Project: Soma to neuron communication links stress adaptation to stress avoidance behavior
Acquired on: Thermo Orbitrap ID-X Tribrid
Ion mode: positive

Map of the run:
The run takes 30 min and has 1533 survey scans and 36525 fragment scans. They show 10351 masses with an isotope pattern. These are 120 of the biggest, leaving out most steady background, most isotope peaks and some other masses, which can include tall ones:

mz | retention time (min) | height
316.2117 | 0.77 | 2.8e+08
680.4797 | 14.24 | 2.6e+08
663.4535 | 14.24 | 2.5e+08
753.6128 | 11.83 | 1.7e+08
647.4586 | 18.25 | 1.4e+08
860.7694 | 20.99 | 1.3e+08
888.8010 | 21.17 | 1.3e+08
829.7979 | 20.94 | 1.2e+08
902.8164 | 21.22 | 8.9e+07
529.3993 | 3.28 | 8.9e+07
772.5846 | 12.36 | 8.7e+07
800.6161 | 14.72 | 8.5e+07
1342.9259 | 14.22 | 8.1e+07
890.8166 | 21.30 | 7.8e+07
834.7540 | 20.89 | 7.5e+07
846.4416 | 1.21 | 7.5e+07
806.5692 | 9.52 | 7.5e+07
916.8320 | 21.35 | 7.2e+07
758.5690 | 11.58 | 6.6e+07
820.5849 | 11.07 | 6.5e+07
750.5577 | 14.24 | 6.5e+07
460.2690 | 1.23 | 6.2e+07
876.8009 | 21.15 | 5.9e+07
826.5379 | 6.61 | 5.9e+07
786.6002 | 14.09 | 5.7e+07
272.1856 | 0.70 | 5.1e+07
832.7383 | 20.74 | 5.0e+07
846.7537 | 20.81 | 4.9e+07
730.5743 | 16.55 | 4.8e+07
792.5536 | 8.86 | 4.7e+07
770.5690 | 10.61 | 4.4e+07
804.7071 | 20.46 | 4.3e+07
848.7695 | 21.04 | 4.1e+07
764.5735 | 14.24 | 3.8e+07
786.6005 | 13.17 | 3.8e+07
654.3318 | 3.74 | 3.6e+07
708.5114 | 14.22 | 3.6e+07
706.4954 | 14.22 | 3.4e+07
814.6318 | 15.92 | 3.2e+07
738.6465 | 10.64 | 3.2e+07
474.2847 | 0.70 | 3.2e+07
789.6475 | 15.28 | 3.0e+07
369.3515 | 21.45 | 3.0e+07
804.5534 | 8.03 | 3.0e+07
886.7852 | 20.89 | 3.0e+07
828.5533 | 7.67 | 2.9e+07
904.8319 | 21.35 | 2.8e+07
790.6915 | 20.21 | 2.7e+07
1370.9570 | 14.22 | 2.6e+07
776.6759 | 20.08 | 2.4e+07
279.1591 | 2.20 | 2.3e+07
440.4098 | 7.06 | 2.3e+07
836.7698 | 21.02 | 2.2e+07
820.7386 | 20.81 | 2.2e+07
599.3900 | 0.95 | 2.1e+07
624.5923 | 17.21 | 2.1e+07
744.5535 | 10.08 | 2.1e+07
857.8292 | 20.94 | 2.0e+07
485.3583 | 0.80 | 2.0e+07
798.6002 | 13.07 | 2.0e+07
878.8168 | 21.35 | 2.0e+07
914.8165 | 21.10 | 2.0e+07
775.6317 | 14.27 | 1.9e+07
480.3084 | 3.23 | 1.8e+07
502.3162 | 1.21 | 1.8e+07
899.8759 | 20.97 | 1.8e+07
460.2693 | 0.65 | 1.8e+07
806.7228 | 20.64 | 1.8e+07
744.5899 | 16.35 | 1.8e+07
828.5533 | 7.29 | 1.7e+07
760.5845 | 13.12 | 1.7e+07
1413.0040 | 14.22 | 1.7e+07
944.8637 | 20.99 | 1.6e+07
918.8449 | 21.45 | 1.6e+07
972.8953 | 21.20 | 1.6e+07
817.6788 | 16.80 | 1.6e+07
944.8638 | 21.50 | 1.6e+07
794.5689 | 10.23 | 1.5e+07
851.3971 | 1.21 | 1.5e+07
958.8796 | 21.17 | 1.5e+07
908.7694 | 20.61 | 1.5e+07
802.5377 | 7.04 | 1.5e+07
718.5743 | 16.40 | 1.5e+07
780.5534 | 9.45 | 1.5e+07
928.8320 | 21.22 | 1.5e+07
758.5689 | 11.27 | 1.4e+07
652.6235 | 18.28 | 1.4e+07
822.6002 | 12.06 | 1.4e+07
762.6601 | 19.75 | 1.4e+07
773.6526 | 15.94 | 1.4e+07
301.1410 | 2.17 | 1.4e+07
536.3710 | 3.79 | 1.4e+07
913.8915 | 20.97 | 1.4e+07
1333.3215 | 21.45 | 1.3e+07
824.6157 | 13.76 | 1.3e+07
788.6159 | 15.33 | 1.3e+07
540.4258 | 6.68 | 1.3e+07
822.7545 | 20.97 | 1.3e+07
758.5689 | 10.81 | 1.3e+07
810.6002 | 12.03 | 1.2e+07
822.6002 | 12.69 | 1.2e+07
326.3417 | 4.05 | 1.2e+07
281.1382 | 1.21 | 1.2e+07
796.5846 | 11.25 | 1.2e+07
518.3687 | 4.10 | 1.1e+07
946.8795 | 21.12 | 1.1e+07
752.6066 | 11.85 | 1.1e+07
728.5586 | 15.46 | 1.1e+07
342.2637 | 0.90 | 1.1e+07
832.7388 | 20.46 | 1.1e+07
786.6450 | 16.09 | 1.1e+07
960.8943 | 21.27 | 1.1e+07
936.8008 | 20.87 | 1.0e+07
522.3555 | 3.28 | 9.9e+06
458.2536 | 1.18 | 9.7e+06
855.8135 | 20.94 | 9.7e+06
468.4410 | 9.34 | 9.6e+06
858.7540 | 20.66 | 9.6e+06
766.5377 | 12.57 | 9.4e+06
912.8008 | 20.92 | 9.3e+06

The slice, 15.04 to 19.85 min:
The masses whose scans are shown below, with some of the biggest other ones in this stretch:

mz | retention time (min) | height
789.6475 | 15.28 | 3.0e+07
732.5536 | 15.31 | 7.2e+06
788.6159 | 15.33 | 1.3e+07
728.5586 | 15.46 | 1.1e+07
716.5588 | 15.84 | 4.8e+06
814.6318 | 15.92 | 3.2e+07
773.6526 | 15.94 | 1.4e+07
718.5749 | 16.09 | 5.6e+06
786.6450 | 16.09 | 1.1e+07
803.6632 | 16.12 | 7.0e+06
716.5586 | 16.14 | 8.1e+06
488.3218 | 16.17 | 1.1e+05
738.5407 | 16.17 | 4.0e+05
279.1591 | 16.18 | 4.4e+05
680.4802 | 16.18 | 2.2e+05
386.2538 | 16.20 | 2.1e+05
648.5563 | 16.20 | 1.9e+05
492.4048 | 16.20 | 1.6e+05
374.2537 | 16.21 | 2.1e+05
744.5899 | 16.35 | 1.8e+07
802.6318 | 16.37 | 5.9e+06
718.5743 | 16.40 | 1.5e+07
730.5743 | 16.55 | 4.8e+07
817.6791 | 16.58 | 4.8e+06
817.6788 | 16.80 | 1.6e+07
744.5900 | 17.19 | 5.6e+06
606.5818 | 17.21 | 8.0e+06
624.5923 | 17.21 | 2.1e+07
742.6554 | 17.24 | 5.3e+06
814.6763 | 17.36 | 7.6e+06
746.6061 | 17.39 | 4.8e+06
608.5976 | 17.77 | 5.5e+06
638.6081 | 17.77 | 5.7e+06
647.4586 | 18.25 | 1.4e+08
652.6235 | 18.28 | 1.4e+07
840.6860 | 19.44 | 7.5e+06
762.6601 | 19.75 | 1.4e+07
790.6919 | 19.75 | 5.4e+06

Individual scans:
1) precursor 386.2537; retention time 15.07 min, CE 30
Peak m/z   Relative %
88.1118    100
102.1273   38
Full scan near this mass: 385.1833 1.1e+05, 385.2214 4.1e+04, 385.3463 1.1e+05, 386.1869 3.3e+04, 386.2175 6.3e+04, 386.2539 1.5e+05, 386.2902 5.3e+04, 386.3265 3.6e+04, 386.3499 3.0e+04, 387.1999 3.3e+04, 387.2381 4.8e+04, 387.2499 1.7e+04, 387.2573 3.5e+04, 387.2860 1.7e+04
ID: Ion formula probably C20H36NO6+. This scan alone may not settle the call. The spectrum may be mixed.
Peak assignments: 102.1273 C6H16N+; 88.1118 C5H14N+

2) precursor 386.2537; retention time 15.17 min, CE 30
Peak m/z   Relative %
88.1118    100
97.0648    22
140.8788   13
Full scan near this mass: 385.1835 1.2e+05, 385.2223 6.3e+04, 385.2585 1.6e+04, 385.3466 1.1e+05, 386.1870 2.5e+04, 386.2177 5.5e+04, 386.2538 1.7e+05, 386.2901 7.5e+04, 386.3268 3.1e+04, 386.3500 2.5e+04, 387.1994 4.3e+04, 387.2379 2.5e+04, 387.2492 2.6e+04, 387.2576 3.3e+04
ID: Ion formula probably C20H36NO6+. This scan alone may not settle the call. The spectrum may be mixed.
Peak assignments: 97.0648 C6H9O+; 88.1118 C5H14N+

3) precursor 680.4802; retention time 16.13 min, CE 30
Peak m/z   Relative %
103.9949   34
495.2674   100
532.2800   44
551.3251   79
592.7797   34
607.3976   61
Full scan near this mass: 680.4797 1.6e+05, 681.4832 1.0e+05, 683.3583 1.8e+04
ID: Ion formula probably C42H67NO4P+. This scan alone may not settle the call.

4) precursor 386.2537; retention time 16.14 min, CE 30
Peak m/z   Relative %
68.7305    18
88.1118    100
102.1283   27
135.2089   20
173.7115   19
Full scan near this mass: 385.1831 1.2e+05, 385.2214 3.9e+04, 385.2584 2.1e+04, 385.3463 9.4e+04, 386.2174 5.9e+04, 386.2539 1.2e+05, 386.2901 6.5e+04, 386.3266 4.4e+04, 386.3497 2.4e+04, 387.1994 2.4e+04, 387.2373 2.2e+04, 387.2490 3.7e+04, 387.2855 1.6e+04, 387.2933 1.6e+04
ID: Ion formula probably C20H36NO6+. This scan alone may not settle the call. The spectrum may be mixed.
Peak assignments: 102.1283 C6H16N+; 88.1118 C5H14N+

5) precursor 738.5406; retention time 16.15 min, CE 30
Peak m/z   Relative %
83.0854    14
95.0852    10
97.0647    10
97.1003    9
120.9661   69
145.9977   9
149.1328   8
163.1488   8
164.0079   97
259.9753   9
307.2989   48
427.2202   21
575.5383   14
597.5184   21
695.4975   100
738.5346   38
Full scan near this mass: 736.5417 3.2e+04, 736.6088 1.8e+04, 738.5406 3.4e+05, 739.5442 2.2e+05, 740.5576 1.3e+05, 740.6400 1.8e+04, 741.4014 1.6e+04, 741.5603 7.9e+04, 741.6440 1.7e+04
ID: Ion C40H78NNaO7P+, likely [M+Na]+ of C40H78NO7P; structure open.
Peak assignments: 738.5346 C40H78NNaO7P+ (precursor); 695.4975 C38H73NaO7P+ (loss of C2H5N); 575.5383 C38H71O3+; 427.2202 C20H37NaO6P+; 307.2989 C21H39O+; 164.0079 C2H8NNaO4P+; 163.1488 C12H19+; 149.1328 C11H17+; 145.9977 C2H6NNaO3P+; 97.1003 C7H13+; 97.0647 C6H9O+; 95.0852 C7H11+; 83.0854 C6H11+

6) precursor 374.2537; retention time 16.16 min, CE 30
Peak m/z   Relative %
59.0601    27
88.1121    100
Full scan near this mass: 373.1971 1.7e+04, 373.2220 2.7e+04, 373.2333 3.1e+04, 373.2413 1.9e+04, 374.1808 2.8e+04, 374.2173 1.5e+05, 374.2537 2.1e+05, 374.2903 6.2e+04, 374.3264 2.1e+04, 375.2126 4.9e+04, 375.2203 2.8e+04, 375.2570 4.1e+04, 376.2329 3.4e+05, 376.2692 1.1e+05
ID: Ion formula probably C19H36NO6+. This scan alone may not settle the call. The spectrum may be mixed.
Peak assignments: 88.1121 C5H14N+

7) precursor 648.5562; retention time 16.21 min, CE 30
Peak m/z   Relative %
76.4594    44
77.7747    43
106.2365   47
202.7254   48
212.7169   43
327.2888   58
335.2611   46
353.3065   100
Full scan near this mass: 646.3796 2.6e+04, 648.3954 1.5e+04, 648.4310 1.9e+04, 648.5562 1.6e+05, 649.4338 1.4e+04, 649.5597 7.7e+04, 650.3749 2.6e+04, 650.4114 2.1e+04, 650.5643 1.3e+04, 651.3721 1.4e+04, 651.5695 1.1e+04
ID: Composition C40H74NO5+; not identified further. Some main peaks are unassigned, so the spectrum may be mixed.

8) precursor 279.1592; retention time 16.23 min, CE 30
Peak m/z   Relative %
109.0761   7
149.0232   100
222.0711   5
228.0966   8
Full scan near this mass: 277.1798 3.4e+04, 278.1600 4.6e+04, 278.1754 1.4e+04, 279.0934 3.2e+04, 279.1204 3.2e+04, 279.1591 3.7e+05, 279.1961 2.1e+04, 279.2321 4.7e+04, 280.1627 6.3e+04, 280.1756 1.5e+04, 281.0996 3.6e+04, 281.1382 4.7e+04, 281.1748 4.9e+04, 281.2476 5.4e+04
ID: Ion formula probably C16H23O4+.
Peak assignments: 149.0232 C8H5O3+
Possible structures for C16H22O4 [M+H]+ (probability): Dibutyl phthalate, CCCCOC(=O)c1ccccc1C(=O)OCCCC, p=0.26; Diisobutyl phthalate, CC(C)COC(=O)c1ccccc1C(=O)OCC(C)C, p=0.04; Octyl hydrogen phthalate, CCCCCCCCOC(=O)c1ccccc1C(=O)O, p=0.04; MEHP, CCCCC(CC)COC(=O)c1ccccc1C(=O)O, p=0.03; not listed, p=0.63

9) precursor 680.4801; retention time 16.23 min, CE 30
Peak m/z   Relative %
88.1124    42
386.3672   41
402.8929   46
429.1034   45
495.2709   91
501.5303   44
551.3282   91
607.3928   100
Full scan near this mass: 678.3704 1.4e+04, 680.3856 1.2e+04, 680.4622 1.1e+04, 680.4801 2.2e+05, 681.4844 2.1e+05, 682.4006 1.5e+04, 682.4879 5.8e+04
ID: Ion formula probably C42H67NO4P+.

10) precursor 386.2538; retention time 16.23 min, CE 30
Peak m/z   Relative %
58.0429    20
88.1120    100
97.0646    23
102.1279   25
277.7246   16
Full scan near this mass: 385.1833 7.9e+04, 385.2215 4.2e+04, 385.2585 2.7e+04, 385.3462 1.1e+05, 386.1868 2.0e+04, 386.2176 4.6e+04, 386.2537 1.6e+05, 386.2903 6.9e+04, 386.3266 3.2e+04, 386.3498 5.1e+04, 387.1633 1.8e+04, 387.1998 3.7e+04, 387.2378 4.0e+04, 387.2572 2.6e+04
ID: Ion formula probably C20H36NO6+. The spectrum may be mixed.
Peak assignments: 102.1279 C6H16N+; 97.0646 C6H9O+; 88.1120 C5H14N+

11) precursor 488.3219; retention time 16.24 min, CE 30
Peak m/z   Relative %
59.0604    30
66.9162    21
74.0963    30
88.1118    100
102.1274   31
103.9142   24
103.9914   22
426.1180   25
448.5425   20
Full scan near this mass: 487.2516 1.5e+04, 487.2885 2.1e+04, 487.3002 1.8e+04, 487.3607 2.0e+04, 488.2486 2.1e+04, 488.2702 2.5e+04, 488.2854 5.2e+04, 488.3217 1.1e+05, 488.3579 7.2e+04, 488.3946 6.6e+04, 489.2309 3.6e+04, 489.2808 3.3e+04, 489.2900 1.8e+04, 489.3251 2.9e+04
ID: Low-mass fragments fit 102.1274 C6H16N+, 88.1118 C5H14N+, 74.0963 C4H12N+, 59.0604 C2H7N2+. No formula scored well. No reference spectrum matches. The spectrum may be mixed.

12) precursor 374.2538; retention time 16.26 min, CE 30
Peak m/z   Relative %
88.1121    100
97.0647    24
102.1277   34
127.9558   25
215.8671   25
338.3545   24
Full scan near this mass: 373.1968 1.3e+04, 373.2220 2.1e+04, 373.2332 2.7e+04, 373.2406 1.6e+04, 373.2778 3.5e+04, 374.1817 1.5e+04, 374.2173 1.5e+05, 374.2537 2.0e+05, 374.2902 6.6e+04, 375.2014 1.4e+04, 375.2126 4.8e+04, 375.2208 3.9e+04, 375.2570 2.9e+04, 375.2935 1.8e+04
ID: Ion formula probably C19H36NO6+. This scan alone may not settle the call. The spectrum may be mixed.
Peak assignments: 102.1277 C6H16N+; 97.0647 C6H9O+; 88.1121 C5H14N+

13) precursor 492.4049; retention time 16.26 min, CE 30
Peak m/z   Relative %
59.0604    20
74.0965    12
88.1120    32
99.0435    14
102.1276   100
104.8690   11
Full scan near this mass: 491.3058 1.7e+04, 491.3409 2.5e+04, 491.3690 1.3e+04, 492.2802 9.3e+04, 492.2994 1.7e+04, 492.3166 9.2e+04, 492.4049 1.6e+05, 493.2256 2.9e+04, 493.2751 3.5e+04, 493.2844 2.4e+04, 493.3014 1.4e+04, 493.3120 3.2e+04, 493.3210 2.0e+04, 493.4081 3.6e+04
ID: Ion formula probably C30H54NO4+. The spectrum may be mixed.
Peak assignments: 99.0435 C5H7O2+

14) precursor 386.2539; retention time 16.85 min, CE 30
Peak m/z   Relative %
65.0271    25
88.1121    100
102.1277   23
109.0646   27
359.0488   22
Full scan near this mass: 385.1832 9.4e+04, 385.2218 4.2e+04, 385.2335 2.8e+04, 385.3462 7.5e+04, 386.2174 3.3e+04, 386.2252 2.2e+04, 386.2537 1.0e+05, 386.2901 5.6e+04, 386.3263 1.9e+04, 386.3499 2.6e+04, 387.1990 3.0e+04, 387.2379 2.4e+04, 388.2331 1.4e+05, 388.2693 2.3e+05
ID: Low-mass fragments fit 109.0646 C7H9O+, 102.1277 C6H16N+, 88.1121 C5H14N+. Tentative formulas, best first: C20H36NO6+ 0.44. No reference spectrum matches. The spectrum may be mixed.

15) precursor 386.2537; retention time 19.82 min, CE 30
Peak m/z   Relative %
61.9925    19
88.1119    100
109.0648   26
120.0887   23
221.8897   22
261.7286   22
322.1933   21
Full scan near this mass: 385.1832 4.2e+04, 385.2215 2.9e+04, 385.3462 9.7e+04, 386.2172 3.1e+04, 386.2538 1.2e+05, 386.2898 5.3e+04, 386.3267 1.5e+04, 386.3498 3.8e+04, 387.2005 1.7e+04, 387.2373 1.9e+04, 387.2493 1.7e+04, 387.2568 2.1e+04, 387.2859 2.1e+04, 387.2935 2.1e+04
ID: Ion formula probably C20H36NO6+. The spectrum may be mixed.
Peak assignments: 109.0648 C7H9O+; 88.1119 C5H14N+

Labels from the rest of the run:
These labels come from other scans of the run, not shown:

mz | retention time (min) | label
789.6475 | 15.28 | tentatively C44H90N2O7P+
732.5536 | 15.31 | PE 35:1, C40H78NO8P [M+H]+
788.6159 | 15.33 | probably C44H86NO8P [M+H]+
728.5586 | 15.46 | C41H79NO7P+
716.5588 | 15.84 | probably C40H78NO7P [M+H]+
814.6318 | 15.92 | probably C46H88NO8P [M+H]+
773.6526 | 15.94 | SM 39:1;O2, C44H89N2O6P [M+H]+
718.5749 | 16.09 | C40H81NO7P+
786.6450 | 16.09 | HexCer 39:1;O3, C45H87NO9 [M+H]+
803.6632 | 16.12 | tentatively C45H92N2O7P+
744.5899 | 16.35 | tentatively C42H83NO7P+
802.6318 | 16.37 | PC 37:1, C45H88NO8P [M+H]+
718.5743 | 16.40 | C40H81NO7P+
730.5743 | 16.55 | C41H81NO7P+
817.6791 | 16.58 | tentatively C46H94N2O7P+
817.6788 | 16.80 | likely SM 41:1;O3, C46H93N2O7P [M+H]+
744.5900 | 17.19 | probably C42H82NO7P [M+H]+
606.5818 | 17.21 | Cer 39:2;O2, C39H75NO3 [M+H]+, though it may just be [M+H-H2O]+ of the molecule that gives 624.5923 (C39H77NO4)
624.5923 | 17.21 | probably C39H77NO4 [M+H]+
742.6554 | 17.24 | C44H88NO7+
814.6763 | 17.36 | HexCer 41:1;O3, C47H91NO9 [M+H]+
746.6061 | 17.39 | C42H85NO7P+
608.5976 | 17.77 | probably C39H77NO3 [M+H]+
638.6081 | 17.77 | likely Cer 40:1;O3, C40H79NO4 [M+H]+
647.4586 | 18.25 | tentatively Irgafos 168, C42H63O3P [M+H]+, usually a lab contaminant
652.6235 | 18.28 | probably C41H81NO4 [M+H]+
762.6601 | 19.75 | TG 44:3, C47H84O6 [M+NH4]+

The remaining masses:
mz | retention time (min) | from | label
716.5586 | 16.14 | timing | probably [M+H]+ of the molecule that gives 738.5407 (C40H78NO7P)
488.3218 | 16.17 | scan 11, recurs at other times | unknown (perhaps background, or a peak's tail)
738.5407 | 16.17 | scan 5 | probably C40H78NO7P [M+Na]+
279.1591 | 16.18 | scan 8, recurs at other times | tentatively C16H23O4+ (perhaps background, or a peak's tail)
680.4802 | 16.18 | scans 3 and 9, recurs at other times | tentatively C42H67NO4P+ (perhaps background, or a peak's tail)
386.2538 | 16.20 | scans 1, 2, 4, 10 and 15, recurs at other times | tentatively C20H36NO6+ (the spectrum may be mixed) (perhaps background, or a peak's tail)
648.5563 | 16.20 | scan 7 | probably C40H74NO5+ (the spectrum may be mixed)
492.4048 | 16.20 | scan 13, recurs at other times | tentatively C30H54NO4+ (the spectrum may be mixed) (perhaps background, or a peak's tail)
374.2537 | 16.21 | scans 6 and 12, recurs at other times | tentatively C19H36NO6+ (the spectrum may be mixed) (perhaps background, or a peak's tail)
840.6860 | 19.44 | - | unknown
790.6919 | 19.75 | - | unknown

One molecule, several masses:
- At 16.17 min, 2 masses probably come from one molecule, C40H78NO7P: 738.5407 [M+Na]+ and 716.5586 [M+H]+.